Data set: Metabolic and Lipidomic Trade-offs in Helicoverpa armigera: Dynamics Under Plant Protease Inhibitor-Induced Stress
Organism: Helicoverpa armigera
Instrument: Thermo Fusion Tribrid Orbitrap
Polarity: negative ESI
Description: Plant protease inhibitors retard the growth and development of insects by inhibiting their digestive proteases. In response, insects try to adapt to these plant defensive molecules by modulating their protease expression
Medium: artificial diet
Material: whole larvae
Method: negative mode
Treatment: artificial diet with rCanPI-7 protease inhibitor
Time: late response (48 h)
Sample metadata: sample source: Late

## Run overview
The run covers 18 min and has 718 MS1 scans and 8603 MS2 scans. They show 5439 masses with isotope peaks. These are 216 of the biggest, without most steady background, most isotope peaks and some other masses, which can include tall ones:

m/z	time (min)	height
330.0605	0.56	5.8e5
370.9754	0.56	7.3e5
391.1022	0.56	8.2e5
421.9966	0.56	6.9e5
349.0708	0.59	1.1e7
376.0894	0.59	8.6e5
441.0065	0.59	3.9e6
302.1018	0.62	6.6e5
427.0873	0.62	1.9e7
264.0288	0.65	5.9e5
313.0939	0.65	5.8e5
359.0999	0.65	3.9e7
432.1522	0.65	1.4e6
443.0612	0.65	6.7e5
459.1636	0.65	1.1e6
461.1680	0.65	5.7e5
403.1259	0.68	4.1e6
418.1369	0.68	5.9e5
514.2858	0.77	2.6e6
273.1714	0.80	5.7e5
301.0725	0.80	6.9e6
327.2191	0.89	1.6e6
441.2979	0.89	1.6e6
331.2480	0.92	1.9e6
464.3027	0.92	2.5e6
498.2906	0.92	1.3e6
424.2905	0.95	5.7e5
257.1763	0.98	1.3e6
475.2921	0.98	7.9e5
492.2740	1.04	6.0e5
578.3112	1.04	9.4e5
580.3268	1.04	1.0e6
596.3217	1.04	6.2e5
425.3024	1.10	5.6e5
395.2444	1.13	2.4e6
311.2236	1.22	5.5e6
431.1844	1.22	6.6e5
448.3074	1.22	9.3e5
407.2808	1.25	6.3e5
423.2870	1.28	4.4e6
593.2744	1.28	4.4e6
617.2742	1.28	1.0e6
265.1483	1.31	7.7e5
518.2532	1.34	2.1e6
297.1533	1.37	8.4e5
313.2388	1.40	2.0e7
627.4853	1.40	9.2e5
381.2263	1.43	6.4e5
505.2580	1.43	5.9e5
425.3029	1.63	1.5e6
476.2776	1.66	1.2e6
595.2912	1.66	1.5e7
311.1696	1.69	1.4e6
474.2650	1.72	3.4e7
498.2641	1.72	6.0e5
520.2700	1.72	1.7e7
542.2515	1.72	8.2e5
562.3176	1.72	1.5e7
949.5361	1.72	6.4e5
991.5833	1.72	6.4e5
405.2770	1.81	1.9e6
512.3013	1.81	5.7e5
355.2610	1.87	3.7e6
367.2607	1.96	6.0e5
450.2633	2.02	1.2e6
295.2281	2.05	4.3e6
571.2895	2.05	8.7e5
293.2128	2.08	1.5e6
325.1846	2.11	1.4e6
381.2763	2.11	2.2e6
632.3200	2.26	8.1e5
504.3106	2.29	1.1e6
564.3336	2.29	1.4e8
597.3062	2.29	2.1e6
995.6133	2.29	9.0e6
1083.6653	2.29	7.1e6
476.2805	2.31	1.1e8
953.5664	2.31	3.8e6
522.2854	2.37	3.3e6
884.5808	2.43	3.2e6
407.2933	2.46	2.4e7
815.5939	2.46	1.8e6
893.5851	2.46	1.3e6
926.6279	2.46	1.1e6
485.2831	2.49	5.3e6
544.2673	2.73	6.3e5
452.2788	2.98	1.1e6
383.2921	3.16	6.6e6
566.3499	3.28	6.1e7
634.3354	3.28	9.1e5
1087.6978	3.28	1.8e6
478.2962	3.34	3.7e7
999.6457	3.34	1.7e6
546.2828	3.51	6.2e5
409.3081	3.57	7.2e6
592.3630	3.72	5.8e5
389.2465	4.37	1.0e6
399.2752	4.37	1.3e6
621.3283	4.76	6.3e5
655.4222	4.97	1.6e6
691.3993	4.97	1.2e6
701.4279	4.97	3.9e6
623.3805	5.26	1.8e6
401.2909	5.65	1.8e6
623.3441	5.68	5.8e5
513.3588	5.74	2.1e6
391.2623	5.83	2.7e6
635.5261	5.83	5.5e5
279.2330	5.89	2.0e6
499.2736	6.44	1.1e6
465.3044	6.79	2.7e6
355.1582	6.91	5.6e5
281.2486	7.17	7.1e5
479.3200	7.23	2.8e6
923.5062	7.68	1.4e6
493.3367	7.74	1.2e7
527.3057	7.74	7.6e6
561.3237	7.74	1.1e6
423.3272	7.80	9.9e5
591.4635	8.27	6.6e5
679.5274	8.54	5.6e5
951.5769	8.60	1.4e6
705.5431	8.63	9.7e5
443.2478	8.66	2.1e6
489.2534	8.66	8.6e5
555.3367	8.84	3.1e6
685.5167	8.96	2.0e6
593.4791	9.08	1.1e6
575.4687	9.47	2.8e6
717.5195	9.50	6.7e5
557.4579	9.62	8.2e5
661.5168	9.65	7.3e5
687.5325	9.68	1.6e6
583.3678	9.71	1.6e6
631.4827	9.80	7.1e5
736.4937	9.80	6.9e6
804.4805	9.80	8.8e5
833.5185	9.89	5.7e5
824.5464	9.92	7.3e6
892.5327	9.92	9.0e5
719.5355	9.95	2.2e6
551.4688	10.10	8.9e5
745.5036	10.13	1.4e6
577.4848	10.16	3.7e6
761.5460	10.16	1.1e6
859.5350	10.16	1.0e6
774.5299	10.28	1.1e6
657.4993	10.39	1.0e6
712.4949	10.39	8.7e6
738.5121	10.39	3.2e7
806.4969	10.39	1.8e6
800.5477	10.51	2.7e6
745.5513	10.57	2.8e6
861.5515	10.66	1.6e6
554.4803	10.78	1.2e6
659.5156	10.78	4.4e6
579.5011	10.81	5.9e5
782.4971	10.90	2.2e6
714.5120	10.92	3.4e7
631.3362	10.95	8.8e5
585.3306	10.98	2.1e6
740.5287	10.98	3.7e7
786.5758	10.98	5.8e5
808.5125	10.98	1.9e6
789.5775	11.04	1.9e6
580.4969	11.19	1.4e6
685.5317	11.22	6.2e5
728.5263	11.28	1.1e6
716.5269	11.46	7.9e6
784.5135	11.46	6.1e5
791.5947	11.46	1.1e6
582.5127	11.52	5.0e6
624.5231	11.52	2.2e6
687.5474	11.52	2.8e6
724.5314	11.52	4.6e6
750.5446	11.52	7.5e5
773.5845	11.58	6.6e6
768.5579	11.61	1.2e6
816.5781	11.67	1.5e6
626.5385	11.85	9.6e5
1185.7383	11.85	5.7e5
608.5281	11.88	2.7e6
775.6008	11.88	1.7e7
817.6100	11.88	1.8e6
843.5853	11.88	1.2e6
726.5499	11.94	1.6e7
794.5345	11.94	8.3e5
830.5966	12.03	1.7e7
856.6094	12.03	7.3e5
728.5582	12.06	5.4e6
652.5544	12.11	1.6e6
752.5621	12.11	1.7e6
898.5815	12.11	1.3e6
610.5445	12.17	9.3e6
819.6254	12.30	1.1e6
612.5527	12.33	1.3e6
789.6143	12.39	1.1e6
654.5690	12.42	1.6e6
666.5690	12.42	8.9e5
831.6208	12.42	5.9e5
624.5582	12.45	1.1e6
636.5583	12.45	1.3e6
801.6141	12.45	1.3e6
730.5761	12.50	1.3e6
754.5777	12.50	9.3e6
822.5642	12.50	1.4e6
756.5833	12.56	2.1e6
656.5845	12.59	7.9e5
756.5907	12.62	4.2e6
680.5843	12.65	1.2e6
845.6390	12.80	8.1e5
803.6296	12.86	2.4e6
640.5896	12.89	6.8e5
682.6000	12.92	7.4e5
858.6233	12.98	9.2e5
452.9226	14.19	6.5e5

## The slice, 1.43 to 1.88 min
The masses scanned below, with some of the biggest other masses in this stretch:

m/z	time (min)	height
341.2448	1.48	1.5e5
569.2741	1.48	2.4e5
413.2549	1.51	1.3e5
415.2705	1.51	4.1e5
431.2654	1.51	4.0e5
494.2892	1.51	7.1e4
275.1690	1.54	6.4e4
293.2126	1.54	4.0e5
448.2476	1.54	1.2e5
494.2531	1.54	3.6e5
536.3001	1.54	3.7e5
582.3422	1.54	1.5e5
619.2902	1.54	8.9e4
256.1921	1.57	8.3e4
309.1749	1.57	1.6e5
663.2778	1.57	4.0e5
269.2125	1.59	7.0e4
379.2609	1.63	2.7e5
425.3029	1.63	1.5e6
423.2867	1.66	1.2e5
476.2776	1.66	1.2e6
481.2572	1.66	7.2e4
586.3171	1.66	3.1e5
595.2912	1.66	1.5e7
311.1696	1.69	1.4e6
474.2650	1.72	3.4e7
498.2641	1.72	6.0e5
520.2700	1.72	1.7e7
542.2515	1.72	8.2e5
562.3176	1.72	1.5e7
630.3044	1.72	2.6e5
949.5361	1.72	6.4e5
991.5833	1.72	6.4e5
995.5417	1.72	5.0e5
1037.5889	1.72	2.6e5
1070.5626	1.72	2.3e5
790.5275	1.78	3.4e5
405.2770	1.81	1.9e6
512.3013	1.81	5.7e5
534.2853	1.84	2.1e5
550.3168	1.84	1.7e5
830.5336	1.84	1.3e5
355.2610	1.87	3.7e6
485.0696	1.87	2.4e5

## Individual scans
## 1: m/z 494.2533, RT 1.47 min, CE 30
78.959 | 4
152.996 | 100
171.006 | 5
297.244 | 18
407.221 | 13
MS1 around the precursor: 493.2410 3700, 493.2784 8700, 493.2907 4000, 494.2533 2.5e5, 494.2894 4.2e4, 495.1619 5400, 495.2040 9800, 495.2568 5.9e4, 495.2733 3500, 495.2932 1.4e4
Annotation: Ion formula C22H41NO9P-; adduct and structure open. Likely class: Glycerophospholipids.
Peaks: 152.996 C3H6O5P-; 171.006 C3H8O6P-; 297.244 C18H33O3- (loss of C4H8NO6P); 407.221 C19H36O7P- (loss of C3H5NO2)

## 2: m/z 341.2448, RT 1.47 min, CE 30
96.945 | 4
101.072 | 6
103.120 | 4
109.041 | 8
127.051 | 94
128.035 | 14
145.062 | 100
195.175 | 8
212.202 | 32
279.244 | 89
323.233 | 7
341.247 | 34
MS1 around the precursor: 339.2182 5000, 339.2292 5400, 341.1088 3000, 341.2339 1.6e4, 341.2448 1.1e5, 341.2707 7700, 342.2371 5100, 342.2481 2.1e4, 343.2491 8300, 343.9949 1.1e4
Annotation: Ion C18H33N2O4-, likely [M-H]- of C18H34N2O4; structure open. Likely class: Carboxylic acids and derivatives.
Peaks: 101.072 C4H9N2O-; 109.041 C5H5N2O-; 127.051 C5H7N2O2-; 128.035 C5H6NO3-; 145.062 C5H9N2O3- (loss of C13H24O); 195.175 C13H23O- (loss of C5H10N2O3); 212.202 C13H26NO- (loss of C5H7NO3); 279.244 C17H31N2O- (loss of CH2O3); 323.233 C18H31N2O3- (loss of H2O); 341.247 C18H33N2O4- (precursor)
Candidates for C18H34N2O4 [M-H]-, with the chance of each: 5-amino-5-oxo-2-(tridecanoylamino)pentanoic acid, CCCCCCCCCCCCC(=O)NC(CCC(N)=O)C(=O)O (in silico) 0.15; other 0.85

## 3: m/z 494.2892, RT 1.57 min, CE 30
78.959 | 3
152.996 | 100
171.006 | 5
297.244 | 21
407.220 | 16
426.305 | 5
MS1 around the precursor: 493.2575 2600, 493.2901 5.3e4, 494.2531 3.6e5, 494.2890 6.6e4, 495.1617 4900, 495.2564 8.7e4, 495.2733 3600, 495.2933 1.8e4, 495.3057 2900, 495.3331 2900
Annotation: Ion C23H45NO8P-, likely [M-H]- of C23H46NO8P; structure open. Likely class: Glycerophospholipids.
Peaks: 152.996 C3H6O5P-; 171.006 C3H8O6P-; 297.244 C18H33O3- (loss of C5H12NO5P); 407.220 C19H36O7P- (loss of C4H9NO)

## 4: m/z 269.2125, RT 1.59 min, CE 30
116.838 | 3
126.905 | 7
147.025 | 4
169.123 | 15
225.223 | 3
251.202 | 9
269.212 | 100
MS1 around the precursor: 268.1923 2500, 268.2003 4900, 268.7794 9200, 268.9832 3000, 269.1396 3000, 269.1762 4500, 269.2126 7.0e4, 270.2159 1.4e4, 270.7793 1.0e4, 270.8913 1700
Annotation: Ion formula C16H29O3-; adduct and structure open. Likely class: Fatty Acyls.
Peaks: 169.123 C10H17O2- (loss of C6H12O); 225.223 C15H29O- (loss of CO2); 251.202 C16H27O2- (loss of H2O); 269.212 C16H29O3- (precursor)

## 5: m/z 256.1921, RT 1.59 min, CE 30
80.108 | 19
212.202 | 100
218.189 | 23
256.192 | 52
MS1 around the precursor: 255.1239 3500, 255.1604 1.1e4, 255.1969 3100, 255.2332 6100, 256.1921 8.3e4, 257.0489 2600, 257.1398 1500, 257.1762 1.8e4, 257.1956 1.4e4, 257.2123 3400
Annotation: Ion C14H26NO3-, likely [M-H]- of C14H27NO3; structure open.
Peaks: 212.202 C13H26NO- (loss of CO2); 256.192 C14H26NO3- (precursor)
Candidates for C14H27NO3 [M-H]-, with the chance of each: N-Lauroylglycine, CCCCCCCCCCCC(=O)NCC(=O)O 0.48; other 0.52

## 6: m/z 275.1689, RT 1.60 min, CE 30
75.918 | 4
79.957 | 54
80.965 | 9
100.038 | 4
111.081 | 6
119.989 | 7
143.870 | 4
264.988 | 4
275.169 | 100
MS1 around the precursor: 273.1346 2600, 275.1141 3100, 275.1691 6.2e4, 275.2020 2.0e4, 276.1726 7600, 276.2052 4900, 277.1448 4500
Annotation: Ion C14H27O3S-, likely [M-H]- of C14H28O3S; structure open. Likely class: Organic sulfonic acids and derivatives.
Peaks: 80.965 HO3S- (loss of C14H26); 111.081 C7H11O- (loss of C7H16O2S); 275.169 C14H27O3S- (precursor)
Candidates for C14H28O3S [M-H]-, with the chance of each: tetradec-1-ene-1-sulfonic acid, CCCCCCCCCCCCC=CS(=O)(=O)O 0.44; other 0.56

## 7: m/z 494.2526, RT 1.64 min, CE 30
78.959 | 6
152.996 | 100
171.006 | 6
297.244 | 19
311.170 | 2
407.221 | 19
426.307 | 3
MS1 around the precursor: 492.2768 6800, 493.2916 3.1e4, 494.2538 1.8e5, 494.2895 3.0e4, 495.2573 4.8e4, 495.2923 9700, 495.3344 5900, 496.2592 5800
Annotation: Ion formula C22H41NO9P-; adduct and structure open. Likely class: Glycerophospholipids.
Peaks: 78.959 O3P-; 152.996 C3H6O5P-; 171.006 C3H8O6P-; 297.244 C18H33O3- (loss of C4H8NO6P); 407.221 C19H36O7P- (loss of C3H5NO2)

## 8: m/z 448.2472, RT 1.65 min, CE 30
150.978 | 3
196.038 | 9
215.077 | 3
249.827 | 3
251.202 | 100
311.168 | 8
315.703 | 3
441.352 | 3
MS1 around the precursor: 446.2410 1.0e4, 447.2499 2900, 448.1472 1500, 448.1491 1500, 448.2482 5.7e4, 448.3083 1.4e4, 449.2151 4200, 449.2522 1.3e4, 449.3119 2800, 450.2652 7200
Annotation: lysophosphatidylethanolamine; LPE 16:2; C21H40NO7P; [M-H]-. Double-bond position and branching are not determined.
Peaks: 196.038 C5H11NO5P-; 251.202 C16H27O2- (loss of C5H12NO5P)

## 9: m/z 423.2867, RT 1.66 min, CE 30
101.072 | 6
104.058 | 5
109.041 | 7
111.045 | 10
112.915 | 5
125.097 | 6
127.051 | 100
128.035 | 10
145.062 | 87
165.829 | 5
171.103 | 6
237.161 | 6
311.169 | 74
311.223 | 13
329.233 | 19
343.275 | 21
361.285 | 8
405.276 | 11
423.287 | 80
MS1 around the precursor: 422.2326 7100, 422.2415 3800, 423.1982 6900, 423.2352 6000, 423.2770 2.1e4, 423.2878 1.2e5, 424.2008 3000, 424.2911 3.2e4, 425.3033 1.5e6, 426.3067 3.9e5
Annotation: Ion C23H39N2O5-, likely [M-H]- of C23H40N2O5; structure open. Likely class: Carboxylic acids and derivatives.
Peaks: 101.072 C4H9N2O-; 109.041 C5H5N2O-; 111.045 C6H7O2-; 125.097 C8H13O-; 127.051 C5H7N2O2-; 128.035 C5H6NO3-; 145.062 C5H9N2O3-; 171.103 C9H15O3-; 237.161 C13H21N2O2- (loss of C10H18O3); 311.223 C18H31O4- (loss of C5H8N2O); 329.233 C18H33O5- (loss of C5H6N2); 343.275 C22H35N2O- (loss of CH4O4); 361.285 C22H37N2O2- (loss of CH2O3); 405.276 C23H37N2O4- (loss of H2O); 423.287 C23H39N2O5- (precursor)

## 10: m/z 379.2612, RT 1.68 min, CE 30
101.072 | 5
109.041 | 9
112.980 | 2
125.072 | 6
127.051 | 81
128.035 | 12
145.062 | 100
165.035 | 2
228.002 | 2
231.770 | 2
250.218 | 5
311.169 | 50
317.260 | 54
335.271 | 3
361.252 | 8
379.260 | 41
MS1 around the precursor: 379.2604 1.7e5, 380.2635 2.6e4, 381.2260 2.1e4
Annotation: Best ion formula, uncertain: C21H35N2O4-.
Peaks: 101.072 C4H9N2O-; 109.041 C5H5N2O-; 125.072 C6H9N2O-; 127.051 C5H7N2O2-; 128.035 C5H6NO3-; 145.062 C5H9N2O3-; 250.218 C16H28NO- (loss of C5H7NO3); 317.260 C20H33N2O- (loss of CH2O3); 361.252 C21H33N2O3- (loss of H2O); 379.260 C21H35N2O4- (precursor)

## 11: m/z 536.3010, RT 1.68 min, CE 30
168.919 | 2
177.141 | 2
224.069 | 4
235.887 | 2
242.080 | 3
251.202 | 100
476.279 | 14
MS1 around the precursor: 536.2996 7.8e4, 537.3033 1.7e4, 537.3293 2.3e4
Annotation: LPC 16:2, C24H46NO7P, [M+HCOO]-; lysophosphatidylcholine by its class-specific fragments. Double-bond position and branching are not determined.
Peaks: 251.202 C16H27O2-; 476.279 C23H43NO7P- (loss of C2H4O2)

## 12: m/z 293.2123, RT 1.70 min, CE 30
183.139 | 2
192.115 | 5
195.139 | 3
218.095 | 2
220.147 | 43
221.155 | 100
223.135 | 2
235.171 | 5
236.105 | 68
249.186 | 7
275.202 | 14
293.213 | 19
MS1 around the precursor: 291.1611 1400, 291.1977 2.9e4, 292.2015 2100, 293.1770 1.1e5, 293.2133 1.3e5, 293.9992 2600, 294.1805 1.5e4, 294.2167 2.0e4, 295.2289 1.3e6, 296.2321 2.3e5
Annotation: Ion C18H29O3-, likely [M-H]- of C18H30O3; structure open.
Peaks: 220.147 C14H20O2-•; 221.155 C14H21O2- (loss of C4H8O); 235.171 C15H23O2- (loss of C3H6O); 249.186 C16H25O2- (loss of C2H4O); 275.202 C18H27O2- (loss of H2O); 293.213 C18H29O3- (precursor)

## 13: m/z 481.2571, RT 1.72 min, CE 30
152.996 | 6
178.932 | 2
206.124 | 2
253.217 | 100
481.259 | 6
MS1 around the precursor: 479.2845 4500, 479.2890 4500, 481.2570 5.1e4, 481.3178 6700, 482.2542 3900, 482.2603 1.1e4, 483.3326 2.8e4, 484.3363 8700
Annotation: Likely the lipid LPG 16:1 (C22H43O9P, [M-H]-).
Peaks: 152.996 C3H6O5P-; 253.217 C16H29O2-; 481.259 C22H42O9P- (precursor)

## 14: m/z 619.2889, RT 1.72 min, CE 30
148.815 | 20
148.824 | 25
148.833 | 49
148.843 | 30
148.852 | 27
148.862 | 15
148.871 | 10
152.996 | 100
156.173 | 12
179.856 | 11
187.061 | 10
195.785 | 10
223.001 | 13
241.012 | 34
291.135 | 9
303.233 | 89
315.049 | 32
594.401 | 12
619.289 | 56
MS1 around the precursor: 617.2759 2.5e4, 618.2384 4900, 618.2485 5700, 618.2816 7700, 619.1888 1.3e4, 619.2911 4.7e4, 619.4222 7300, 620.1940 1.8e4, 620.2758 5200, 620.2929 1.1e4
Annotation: Level 3: LPI 20:4 | C29H49O12P | [M-H]-.
Peaks: 152.996 C3H6O5P-; 187.061 C8H11O5-; 223.001 C6H8O7P-; 241.012 C6H10O8P-; 291.135 C13H24O5P-; 303.233 C20H31O2-; 619.289 C29H48O12P- (precursor)

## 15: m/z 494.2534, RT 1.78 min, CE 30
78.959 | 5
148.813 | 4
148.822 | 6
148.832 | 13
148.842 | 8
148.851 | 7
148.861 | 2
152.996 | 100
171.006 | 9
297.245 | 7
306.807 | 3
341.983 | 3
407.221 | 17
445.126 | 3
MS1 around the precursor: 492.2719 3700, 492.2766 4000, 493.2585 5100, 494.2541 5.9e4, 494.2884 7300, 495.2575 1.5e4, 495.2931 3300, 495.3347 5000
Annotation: Comes out with scan 8, and the two masses fit one molecule, C21H40NO7P, as [M-H]- there and [M+HCOO]- here. That would make the ion C22H41NO9P-.
Peaks: 78.959 O3P-; 152.996 C3H6O5P-; 171.006 C3H8O6P-; 297.245 C18H33O3- (loss of C4H8NO6P); 407.221 C19H36O7P- (loss of C3H5NO2)

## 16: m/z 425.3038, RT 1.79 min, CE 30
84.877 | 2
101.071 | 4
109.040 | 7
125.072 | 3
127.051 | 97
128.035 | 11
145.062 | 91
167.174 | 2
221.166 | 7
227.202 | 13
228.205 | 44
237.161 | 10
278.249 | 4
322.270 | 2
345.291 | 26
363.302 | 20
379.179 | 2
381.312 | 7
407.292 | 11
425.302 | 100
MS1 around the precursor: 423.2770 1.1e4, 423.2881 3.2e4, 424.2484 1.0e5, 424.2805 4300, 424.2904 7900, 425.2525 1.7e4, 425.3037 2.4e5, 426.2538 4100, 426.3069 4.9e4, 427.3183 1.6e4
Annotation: Ion C23H41N2O5-, likely [M-H]- of C23H42N2O5; structure open. Likely class: Carboxylic acids and derivatives.
Peaks: 109.040 C5H5N2O-; 127.051 C5H7N2O2-; 128.035 C5H6NO3-; 145.062 C5H9N2O3-; 221.166 C13H21N2O-; 227.202 C14H27O2- (loss of C9H14N2O3); 237.161 C13H21N2O2- (loss of C10H20O3); 278.249 C18H32NO- (loss of C5H9NO4); 345.291 C22H37N2O- (loss of CH4O4); 363.302 C22H39N2O2- (loss of CH2O3); 381.312 C22H41N2O3- (loss of CO2); 407.292 C23H39N2O4- (loss of H2O); 425.302 C23H41N2O5- (precursor)
Candidates for C23H42N2O5 [M-H]-, with the chance of each: CCCCCCCCC1OC1CCCCCCCC(=O)NC(CCC(N)=O)C(=O)O (in silico) 0.06; other 0.94

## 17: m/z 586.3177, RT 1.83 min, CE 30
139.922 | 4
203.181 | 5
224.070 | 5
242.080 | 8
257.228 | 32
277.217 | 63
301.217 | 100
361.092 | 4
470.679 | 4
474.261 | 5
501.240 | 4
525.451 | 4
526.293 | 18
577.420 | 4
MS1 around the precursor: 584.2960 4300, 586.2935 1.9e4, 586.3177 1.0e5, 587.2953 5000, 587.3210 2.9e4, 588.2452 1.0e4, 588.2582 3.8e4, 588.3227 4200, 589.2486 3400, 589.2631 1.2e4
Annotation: lysophosphatidylcholine; LPC 20:5; C28H48NO7P; [M+HCOO]-.
Peaks: 203.181 C15H23-; 224.070 C7H15NO5P-; 242.080 C7H17NO6P-; 257.228 C19H29-; 277.217 C18H29O2-; 301.217 C20H29O2-; 474.261 C23H41NO7P- (loss of C6H8O2); 526.293 C27H45NO7P- (loss of C2H4O2)

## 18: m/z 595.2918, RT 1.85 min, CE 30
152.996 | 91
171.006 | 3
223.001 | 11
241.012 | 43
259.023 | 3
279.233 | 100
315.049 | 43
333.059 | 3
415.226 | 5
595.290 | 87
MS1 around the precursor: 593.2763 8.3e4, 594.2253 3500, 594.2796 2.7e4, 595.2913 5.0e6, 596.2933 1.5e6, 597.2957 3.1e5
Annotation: LPI 18:2, C27H49O12P, [M-H]-; lysophosphatidylinositol by its class-specific fragments.
Peaks: 152.996 C3H6O5P-; 223.001 C6H8O7P-; 241.012 C6H10O8P-; 279.233 C18H31O2-; 415.226 C21H36O6P- (loss of C6H12O6); 595.290 C27H48O12P- (precursor)

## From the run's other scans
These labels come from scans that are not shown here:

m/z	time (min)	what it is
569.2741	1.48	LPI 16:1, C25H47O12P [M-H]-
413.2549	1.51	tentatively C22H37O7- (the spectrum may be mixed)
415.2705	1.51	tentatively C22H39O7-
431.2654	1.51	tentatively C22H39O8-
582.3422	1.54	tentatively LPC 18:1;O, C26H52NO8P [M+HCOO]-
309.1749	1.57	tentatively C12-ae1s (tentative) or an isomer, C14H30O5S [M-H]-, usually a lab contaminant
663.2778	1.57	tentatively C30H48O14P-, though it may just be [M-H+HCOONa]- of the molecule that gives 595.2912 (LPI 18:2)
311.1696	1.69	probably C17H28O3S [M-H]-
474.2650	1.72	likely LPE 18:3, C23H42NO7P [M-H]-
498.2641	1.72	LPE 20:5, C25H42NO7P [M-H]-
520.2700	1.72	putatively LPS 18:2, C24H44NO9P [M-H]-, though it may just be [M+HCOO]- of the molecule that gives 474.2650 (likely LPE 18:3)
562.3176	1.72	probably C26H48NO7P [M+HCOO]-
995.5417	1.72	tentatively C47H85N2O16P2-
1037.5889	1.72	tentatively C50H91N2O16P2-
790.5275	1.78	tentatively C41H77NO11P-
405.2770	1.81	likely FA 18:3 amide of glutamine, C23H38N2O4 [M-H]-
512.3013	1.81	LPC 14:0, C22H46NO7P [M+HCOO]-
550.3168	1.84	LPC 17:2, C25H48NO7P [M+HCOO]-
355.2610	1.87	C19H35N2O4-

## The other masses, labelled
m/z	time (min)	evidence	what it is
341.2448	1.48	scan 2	probably C18H34N2O4 [M-H]-
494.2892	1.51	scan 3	probably C23H46NO8P [M-H]-
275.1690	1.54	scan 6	probably C14H28O3S [M-H]-
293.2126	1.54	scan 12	probably C18H30O3 [M-H]-
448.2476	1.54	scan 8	LPE 16:2, C21H40NO7P [M-H]-
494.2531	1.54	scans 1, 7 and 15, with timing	probably [M+HCOO]- of the molecule that gives 448.2476 (LPE 16:2)
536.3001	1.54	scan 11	LPC 16:2, C24H46NO7P [M+HCOO]-
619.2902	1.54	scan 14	LPI 20:4, C29H49O12P [M-H]-
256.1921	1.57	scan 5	probably C14H27NO3 [M-H]-
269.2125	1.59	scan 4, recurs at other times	C16H29O3- (perhaps background, or a peak's tail)
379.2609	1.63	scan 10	tentatively C21H35N2O4-
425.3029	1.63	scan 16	probably C23H42N2O5 [M-H]-
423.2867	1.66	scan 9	probably C23H40N2O5 [M-H]-
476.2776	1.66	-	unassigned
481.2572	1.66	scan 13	likely LPG 16:1, C22H43O9P [M-H]-
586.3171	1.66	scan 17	LPC 20:5, C28H48NO7P [M+HCOO]-
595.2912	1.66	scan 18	LPI 18:2, C27H49O12P [M-H]-
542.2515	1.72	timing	probably [M-H+HCOONa]- of the molecule that gives 474.2650 (likely LPE 18:3)
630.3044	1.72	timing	probably [M+HCOO+HCOONa]- of the molecule that gives 562.3176 (C26H48NO7P)
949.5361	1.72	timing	probably [2M-H]- of the molecule that gives 474.2650 (likely LPE 18:3)
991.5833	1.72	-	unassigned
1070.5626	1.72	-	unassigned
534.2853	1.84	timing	probably [M-H+HCOONa]- of the molecule that gives 512.3013 (LPC 14:0)
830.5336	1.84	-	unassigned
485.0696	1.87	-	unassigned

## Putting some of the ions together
- At 1.54 min, 2 masses probably come from one molecule, LPE 16:2 (C21H40NO7P): 448.2476 [M-H]- and 494.2531 [M+HCOO]-.
- At 1.72 min, 3 masses probably come from one molecule, likely LPE 18:3 (C23H42NO7P): 474.2650 [M-H]-, 542.2515 [M-H+HCOONa]- and 949.5361 [2M-H]-.
- At 1.72 min, 2 masses probably come from one molecule, C26H48NO7P: 562.3176 [M+HCOO]- and 630.3044 [M+HCOO+HCOONa]-.
- At 1.81 min, 2 masses probably come from one molecule, LPC 14:0 (C22H46NO7P): 512.3013 [M+HCOO]- and 534.2853 [M-H+HCOONa]-.